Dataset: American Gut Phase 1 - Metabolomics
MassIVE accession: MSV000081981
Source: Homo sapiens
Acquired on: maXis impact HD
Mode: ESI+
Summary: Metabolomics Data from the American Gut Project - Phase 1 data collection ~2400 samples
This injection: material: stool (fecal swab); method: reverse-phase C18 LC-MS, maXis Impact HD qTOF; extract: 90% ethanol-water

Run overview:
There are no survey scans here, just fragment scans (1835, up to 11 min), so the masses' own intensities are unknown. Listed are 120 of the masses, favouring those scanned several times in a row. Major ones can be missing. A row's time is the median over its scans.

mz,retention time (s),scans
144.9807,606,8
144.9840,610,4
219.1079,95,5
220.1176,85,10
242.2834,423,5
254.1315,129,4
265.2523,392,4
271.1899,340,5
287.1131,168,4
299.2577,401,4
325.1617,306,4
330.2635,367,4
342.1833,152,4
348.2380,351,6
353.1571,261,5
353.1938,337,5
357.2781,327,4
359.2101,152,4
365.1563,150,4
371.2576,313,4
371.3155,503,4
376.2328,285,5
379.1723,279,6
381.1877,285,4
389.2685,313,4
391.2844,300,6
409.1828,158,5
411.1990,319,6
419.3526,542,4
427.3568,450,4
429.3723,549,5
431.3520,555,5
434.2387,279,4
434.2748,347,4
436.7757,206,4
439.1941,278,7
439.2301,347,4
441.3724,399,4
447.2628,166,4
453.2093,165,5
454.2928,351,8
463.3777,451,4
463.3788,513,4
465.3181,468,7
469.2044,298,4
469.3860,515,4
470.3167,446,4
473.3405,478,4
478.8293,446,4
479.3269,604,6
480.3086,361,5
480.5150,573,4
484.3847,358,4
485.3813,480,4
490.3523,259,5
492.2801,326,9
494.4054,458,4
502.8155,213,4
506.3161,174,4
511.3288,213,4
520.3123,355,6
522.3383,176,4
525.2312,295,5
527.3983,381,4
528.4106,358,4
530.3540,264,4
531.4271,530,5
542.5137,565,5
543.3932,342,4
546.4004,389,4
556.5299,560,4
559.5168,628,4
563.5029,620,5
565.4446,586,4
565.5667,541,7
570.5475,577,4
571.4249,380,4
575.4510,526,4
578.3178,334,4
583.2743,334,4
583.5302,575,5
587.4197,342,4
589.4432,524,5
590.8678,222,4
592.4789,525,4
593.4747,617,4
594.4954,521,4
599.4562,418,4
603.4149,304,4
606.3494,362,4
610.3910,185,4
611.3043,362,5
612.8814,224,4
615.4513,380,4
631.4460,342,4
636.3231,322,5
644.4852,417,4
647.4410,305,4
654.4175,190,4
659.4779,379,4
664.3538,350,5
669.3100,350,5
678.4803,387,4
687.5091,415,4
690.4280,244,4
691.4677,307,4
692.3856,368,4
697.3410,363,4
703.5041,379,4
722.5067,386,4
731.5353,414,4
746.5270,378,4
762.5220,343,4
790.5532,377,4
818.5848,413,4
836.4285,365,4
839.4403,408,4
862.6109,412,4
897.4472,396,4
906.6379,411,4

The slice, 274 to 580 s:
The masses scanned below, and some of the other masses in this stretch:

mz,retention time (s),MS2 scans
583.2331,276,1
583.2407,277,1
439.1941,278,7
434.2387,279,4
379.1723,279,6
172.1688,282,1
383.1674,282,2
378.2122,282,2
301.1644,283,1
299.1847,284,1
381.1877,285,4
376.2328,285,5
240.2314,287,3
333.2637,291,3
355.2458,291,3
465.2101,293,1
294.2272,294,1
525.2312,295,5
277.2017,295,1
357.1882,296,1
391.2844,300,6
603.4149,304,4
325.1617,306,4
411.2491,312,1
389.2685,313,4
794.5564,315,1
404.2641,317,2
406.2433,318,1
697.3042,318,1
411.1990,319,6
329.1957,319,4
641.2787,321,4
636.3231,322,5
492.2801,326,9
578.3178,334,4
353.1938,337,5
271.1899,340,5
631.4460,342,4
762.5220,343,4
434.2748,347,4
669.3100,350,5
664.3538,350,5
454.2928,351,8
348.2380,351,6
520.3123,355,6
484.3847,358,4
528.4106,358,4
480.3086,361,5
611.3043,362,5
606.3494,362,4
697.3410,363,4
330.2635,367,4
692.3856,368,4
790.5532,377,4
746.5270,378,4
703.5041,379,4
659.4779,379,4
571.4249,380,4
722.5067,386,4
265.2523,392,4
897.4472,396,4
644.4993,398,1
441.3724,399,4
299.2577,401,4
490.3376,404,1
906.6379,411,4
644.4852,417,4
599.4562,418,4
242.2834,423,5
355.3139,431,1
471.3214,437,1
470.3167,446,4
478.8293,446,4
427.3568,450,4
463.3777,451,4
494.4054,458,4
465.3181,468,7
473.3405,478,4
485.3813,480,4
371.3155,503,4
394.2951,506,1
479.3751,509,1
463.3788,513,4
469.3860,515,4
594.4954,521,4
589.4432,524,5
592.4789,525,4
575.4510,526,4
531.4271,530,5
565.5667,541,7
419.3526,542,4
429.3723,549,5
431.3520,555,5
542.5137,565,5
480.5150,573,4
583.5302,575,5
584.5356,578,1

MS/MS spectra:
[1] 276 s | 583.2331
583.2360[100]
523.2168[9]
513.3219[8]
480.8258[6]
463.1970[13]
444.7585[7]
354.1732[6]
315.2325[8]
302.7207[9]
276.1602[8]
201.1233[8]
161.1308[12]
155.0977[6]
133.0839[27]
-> Unknown.

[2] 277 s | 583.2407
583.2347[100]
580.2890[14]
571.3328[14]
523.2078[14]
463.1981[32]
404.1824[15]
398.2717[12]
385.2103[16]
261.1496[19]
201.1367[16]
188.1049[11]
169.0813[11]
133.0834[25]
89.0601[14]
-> Fragments with one fitting formula: 89.0601 C4H9O2+. Often a marker: 89.0601 (polyethylene glycol unit); isomers are possible.

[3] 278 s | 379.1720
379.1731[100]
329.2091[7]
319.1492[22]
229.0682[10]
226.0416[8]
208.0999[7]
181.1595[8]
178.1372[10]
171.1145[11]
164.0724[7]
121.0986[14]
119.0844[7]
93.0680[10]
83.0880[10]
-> Ion formula C18H28NaO7+; adduct and structure open. A better scan would help confirm this.

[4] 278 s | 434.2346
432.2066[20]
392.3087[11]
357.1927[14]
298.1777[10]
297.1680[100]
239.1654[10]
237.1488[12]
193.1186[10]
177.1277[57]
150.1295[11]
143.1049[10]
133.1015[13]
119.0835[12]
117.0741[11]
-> Fragments with one fitting formula: 133.1015 C10H13+.

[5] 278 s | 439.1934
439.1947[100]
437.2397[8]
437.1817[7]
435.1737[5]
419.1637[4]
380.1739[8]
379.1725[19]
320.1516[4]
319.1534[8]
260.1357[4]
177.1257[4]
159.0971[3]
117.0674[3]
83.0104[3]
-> Mass differences fit C2H4O2 to 379.1725.

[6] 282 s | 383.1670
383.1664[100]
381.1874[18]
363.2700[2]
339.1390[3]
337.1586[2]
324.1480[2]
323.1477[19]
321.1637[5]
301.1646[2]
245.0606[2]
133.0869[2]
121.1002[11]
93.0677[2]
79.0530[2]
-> Tentative composition C17H28NaO8+. A better scan would help confirm this. Confidence 0.88.
Annotated peaks: m/z 383.1664 C17H28NaO8+ precursor | m/z 339.1390 C15H24NaO7+ (C2H4O lost) | m/z 301.1646 C15H25O6+ (C2H3NaO2 lost) | m/z 121.1002 C9H13+

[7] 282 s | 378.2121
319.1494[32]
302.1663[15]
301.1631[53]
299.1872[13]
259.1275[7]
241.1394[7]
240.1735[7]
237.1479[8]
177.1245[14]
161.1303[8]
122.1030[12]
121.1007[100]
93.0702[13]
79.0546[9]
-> Likely formula C17H28O8 ([M+NH4]+, ion C17H32NO8+). Confidence 0.82.
Annotated peaks: m/z 301.1631 C15H25O6+ (C2H7NO2 lost) | m/z 237.1479 C14H21O3+ | m/z 121.1007 C9H13+ | m/z 93.0702 C7H9+ | m/z 79.0546 C6H7+
Candidates for C17H28O8 [M+NH4]+, with the chance of each: C=CC(C)(CCC=C(C)C(=O)OC)OC1OC(CO)C(O)C(O)C1O: 14% | CC1(C)C2CC(OC=O)C1(C)C(OC1OC(CO)C(O)C(O)C1O)C2: 3% | none of these: 83%

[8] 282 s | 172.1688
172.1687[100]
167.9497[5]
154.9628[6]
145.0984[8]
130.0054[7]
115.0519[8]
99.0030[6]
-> Tentative composition C10H22NO+. A better scan would help confirm this.

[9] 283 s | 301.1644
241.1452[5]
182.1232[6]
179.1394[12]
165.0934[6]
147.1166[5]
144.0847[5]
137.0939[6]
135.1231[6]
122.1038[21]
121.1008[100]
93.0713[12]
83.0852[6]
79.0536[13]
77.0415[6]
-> Tentative composition C15H25O6+. Confidence 0.58.
Annotated peaks: m/z 147.1166 C11H15+ | m/z 121.1008 C9H13+ | m/z 83.0852 C6H11+ | m/z 79.0536 C6H7+

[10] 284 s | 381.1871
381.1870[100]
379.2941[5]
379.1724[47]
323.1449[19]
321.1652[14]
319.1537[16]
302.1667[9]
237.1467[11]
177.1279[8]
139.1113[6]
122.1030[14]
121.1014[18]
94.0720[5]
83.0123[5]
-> Ion formula C18H30NaO7+; adduct and structure open. A better scan would help confirm this.

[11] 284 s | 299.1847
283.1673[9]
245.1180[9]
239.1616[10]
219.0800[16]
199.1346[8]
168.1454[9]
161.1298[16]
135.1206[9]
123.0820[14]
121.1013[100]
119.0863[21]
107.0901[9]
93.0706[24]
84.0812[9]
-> Tentative composition C16H27O5+. Confidence 0.80.
Annotated peaks: m/z 121.1013 C9H13+ | m/z 119.0863 C9H11+ | m/z 93.0706 C7H9+

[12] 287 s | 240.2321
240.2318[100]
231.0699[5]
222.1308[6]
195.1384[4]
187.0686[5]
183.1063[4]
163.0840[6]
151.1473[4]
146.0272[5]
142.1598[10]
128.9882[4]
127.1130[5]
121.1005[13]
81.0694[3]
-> Tentative composition C15H30NO+.

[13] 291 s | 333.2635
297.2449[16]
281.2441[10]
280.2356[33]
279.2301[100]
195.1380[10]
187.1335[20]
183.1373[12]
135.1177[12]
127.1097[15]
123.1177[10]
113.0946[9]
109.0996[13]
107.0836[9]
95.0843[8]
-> Likely formula C18H36O5 ([M+H]+, ion C18H37O5+). A better scan would help confirm this. Confidence 0.78.
Annotated peaks: m/z 279.2301 C18H31O2+ (3 H2O lost) | m/z 187.1335 C10H19O3+ | m/z 183.1373 C11H19O2+
Candidates for C18H36O5 [M+H]+, with the chance of each: Isophloionolic acid, O=C(O)CCCCCCCC(O)C(O)CCCCCCCCO: 6% | 9,10,12-trihydroxyoctadecanoic acid, CCCCCCC(O)CC(O)C(O)CCCCCCCC(=O)O: 4% | 9,10,13-trihydroxystearic acid, CCCCCC(O)CCC(O)C(O)CCCCCCCC(=O)O: 3% | none of these: 87%

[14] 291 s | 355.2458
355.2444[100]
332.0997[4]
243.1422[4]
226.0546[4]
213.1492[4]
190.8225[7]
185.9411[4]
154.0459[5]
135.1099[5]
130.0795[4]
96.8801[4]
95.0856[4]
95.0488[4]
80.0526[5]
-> Comes out with scan 13, and the two masses fit one molecule, C18H36O5, as [M+H]+ there and [M+Na]+ here. The ion is then C18H36NaO5+.

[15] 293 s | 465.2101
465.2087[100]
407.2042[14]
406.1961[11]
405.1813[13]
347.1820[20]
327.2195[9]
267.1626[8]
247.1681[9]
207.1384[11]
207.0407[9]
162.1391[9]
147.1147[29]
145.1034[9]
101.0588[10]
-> Tentative composition C22H34NaO9+. A better scan would help confirm this.

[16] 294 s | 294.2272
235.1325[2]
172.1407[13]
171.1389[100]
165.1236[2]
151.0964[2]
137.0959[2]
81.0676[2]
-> Tentative composition C14H32NO5+. This ion alone may not settle the call. Much of the strong signal is not assigned to this ion.

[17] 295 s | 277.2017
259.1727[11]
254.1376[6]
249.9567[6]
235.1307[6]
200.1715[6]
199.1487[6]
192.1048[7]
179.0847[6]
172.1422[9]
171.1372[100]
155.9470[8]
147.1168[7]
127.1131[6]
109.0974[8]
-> Tentative composition C14H29O5+. A better scan would help confirm this. Confidence 0.78.
Annotated peaks: m/z 171.1372 C10H19O2+ | m/z 147.1168 C11H15+

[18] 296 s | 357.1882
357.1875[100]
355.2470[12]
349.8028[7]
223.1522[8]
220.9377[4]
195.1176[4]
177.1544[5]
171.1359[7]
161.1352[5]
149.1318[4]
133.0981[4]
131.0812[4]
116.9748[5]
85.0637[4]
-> Fragments with one fitting formula: 149.1318 C11H17+, 131.0812 C5H11N2O2+.

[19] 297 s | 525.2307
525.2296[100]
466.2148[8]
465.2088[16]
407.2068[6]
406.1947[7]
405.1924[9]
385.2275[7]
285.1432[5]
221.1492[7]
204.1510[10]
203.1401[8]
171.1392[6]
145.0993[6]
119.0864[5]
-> Tentative composition C24H38NaO11+.

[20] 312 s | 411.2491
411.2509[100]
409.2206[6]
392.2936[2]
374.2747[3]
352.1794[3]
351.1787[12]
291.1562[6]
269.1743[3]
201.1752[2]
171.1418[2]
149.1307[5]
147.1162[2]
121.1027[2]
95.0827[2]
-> Tentative composition C24H36NaO4+. A better scan would help confirm this.

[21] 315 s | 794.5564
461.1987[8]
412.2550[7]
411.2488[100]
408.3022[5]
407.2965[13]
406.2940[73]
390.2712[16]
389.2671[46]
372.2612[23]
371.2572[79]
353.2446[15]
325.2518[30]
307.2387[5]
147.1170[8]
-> Tentative composition C48H76NO8+. This ion alone may not settle the call. Confidence 0.84.
Annotated peaks: m/z 406.2940 C24H40NO4+ | m/z 389.2671 C24H37O4+ | m/z 371.2572 C24H35O3+ | m/z 353.2446 C24H33O2+ | m/z 325.2518 C23H33O+ | m/z 147.1170 C11H15+

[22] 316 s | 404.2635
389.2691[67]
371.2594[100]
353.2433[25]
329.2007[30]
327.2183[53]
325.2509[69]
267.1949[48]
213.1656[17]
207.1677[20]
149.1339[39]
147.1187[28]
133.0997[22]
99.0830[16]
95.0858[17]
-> Tentative composition C20H38NO7+. A better scan would help confirm this. Much of the strong signal is not assigned to this ion.

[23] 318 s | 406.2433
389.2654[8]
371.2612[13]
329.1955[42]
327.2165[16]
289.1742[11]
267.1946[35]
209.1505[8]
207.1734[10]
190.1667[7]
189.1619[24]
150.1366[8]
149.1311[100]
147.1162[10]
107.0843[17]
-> Likely formula C19H32O8 ([M+NH4]+, ion C19H36NO8+).

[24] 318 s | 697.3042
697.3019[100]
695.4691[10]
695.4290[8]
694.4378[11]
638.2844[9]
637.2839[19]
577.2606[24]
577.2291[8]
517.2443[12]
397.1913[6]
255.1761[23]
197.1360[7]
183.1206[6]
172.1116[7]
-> Tentative composition C32H50NaO15+. A better scan would help confirm this.

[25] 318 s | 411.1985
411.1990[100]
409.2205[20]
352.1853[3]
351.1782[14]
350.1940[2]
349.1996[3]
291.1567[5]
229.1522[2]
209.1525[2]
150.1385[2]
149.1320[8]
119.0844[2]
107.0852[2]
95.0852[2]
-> Elutes with scan 23, and together they fit one molecule, C19H32O8, as [M+NH4]+ there and [M+Na]+ here. The ion is then C19H32NaO8+.
Annotated peaks: m/z 411.1990 C19H32NaO8+ precursor | m/z 351.1782 C17H28NaO6+ (C2H4O2 lost) | m/z 349.1996 C18H30NaO5+ (CH2O3 lost) | m/z 209.1525 C13H21O2+ | m/z 149.1320 C11H17+ | m/z 119.0844 C9H11+ | m/z 107.0852 C8H11+ | m/z 95.0852 C7H11+

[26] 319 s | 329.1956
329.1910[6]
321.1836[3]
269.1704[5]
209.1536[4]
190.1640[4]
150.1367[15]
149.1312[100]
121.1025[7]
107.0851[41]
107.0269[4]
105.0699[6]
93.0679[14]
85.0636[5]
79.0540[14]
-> Likely formula C17H28O6 ([M+H]+, ion C17H29O6+). Confidence 0.87.
Annotated peaks: m/z 149.1312 C11H17+ | m/z 107.0851 C8H11+ | m/z 105.0699 C8H9+ | m/z 85.0636 C5H9O+ | m/z 79.0540 C6H7+

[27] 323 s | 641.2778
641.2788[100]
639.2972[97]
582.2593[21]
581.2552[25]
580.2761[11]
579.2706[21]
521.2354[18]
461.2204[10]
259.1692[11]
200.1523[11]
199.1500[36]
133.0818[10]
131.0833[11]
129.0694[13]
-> Tentative composition C29H46NaO14+. A better scan would help confirm this.

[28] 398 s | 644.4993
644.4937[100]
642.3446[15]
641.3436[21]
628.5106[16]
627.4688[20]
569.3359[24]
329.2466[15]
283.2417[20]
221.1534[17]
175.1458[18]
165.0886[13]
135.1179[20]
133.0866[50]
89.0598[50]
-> Fragments with one fitting formula: 133.0866 C6H13O3+, 89.0598 C4H9O2+. Often a marker: 133.0866 (polyethylene glycol unit), 89.0598 (polyethylene glycol unit); isomers are possible.

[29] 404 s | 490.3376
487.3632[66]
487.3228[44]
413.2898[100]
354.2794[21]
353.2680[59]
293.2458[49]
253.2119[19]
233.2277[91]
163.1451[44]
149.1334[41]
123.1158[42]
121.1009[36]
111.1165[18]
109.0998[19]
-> Tentative composition C25H48NO8+. This ion alone may not settle the call.

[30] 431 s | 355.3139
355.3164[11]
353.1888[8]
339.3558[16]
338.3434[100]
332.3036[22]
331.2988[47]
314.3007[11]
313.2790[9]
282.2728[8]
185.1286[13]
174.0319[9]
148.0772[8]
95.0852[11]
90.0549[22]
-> Fragments with one fitting formula: 95.0852 C7H11+, 90.0549 C3H8NO2+.

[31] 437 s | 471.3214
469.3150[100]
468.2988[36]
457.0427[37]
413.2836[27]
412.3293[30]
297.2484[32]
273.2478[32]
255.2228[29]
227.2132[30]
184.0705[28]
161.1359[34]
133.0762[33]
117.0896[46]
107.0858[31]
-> Fragments with one fitting formula: 107.0858 C8H11+.

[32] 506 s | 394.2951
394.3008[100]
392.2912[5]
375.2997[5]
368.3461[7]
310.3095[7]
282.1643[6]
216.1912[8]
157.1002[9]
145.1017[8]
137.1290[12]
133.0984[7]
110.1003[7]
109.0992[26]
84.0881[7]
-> Fragments with one fitting formula: 157.1002 C12H13+, 145.1017 C11H13+.

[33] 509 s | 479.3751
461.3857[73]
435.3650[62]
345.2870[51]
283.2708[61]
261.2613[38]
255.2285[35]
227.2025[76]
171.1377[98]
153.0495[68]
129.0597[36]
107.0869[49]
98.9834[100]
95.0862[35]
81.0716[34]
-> Tentative composition C29H51O5+. A better scan would help confirm this. Much of the strong signal is not assigned to this ion.

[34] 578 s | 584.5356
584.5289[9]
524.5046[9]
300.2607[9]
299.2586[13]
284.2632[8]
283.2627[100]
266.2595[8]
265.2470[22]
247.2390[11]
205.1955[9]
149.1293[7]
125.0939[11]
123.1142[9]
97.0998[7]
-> Tentative composition C36H71O5+. What was isolated is the M+1 isotope of that ion. Confidence 0.67.

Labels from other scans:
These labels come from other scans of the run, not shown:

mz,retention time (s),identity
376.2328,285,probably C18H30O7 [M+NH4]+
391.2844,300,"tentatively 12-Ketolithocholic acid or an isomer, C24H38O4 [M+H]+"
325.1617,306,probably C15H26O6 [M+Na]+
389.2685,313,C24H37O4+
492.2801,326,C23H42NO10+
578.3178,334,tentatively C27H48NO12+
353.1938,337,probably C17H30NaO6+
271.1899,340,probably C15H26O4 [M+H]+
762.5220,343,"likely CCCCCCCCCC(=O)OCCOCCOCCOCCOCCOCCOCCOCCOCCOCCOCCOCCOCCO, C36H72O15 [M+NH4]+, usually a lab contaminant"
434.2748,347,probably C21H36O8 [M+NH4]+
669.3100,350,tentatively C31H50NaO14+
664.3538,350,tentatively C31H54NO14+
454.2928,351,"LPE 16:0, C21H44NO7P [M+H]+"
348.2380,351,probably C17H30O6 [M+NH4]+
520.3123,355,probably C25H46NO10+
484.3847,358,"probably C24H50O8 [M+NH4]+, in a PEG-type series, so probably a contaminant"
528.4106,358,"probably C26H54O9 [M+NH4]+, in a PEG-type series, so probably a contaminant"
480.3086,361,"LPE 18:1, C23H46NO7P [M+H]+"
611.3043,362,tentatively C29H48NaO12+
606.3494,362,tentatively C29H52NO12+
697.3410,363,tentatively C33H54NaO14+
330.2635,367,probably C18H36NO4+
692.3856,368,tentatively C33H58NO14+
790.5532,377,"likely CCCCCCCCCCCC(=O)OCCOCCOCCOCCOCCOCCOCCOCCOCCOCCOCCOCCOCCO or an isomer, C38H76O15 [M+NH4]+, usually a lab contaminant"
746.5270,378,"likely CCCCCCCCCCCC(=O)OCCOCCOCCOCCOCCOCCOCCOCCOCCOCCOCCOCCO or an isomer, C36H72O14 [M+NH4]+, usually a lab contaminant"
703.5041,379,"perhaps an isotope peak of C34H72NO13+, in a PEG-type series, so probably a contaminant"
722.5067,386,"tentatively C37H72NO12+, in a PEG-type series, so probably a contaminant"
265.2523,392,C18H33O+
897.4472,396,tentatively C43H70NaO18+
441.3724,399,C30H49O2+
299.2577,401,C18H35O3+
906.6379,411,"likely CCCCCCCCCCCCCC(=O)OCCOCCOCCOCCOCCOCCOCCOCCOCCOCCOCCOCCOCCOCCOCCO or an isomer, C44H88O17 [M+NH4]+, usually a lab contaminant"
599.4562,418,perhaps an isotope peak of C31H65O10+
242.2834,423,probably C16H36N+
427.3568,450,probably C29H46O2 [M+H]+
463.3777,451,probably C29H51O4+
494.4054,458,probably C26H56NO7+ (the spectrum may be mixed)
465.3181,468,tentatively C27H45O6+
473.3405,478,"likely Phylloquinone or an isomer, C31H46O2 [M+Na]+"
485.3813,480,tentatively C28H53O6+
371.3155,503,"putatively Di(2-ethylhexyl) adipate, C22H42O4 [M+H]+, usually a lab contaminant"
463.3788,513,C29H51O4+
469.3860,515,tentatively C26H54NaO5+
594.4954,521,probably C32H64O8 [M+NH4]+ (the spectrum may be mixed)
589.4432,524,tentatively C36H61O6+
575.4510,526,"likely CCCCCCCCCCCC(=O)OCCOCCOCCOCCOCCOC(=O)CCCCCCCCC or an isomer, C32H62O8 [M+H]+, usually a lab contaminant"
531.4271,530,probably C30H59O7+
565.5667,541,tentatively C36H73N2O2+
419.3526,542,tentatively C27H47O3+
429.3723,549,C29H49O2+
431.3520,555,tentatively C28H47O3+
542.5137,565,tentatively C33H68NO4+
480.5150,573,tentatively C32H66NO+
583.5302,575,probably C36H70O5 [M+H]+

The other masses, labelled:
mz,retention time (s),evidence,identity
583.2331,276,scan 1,not assigned
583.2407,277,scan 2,not assigned
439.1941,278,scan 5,not assigned
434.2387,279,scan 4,not assigned
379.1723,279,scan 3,probably C18H28NaO7+
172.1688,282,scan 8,tentatively C10H22NO+
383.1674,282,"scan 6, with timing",probably [M+Na]+ of the molecule that gives 378.2122 (C17H28O8)
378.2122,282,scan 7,probably C17H28O8 [M+NH4]+
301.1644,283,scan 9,tentatively C15H25O6+
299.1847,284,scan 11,tentatively C16H27O5+
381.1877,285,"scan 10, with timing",probably [M+Na]+ of the molecule that gives 376.2328 (C18H30O7)
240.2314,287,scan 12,tentatively C15H30NO+
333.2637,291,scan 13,probably C18H36O5 [M+H]+
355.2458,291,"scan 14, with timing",probably [M+Na]+ of the molecule that gives 333.2637 (C18H36O5)
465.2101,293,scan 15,tentatively C22H34NaO9+
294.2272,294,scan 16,tentatively C14H32NO5+ (the spectrum may be mixed)
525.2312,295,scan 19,tentatively C24H38NaO11+
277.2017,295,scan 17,tentatively C14H29O5+
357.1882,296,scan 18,not assigned
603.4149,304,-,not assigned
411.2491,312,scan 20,tentatively C24H36NaO4+
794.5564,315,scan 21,tentatively C48H76NO8+
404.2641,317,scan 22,tentatively C20H38NO7+ (the spectrum may be mixed)
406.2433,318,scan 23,probably C19H32O8 [M+NH4]+
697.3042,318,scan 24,tentatively C32H50NaO15+
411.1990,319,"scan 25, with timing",probably [M+Na]+ of the molecule that gives 406.2433 (C19H32O8)
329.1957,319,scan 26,probably C17H28O6 [M+H]+
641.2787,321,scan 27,tentatively C29H46NaO14+
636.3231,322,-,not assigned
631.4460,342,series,"likely an ethoxylated polymer, in a series with steps of C2H4O"
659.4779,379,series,"likely an ethoxylated polymer, in a series with steps of C2H4O"
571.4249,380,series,"likely an ethoxylated polymer, in a series with steps of C2H4O"
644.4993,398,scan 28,not assigned
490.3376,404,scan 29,tentatively C25H48NO8+
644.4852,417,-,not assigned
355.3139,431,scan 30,not assigned
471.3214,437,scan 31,not assigned
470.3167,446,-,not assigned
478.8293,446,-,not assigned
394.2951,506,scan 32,not assigned
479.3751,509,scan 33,tentatively C29H51O5+ (the spectrum may be mixed)
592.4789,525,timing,"probably [M+NH4]+ of the molecule that gives 575.4510 (C32H62O8), usually a lab contaminant"
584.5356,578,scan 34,perhaps an isotope peak of C36H71O5+

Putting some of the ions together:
- At 282 s, 2 masses probably come from one molecule, C17H28O8: 378.2122 [M+NH4]+ and 383.1674 [M+Na]+.
- At 285 s, 2 masses probably come from one molecule, C18H30O7: 376.2328 [M+NH4]+ and 381.1877 [M+Na]+.
- At 291 s, 2 masses probably come from one molecule, C18H36O5: 333.2637 [M+H]+ and 355.2458 [M+Na]+.
- At 318 s, 2 masses probably come from one molecule, C19H32O8: 406.2433 [M+NH4]+ and 411.1990 [M+Na]+.
- At 526 s, 2 masses probably come from one molecule, likely CCCCCCCCCCCC(=O)OCCOCCOCCOCCOCCOC(=O)CCCCCCCCC or an isomer (C32H62O8), usually a lab contaminant: 575.4510 [M+H]+ and 592.4789 [M+NH4]+.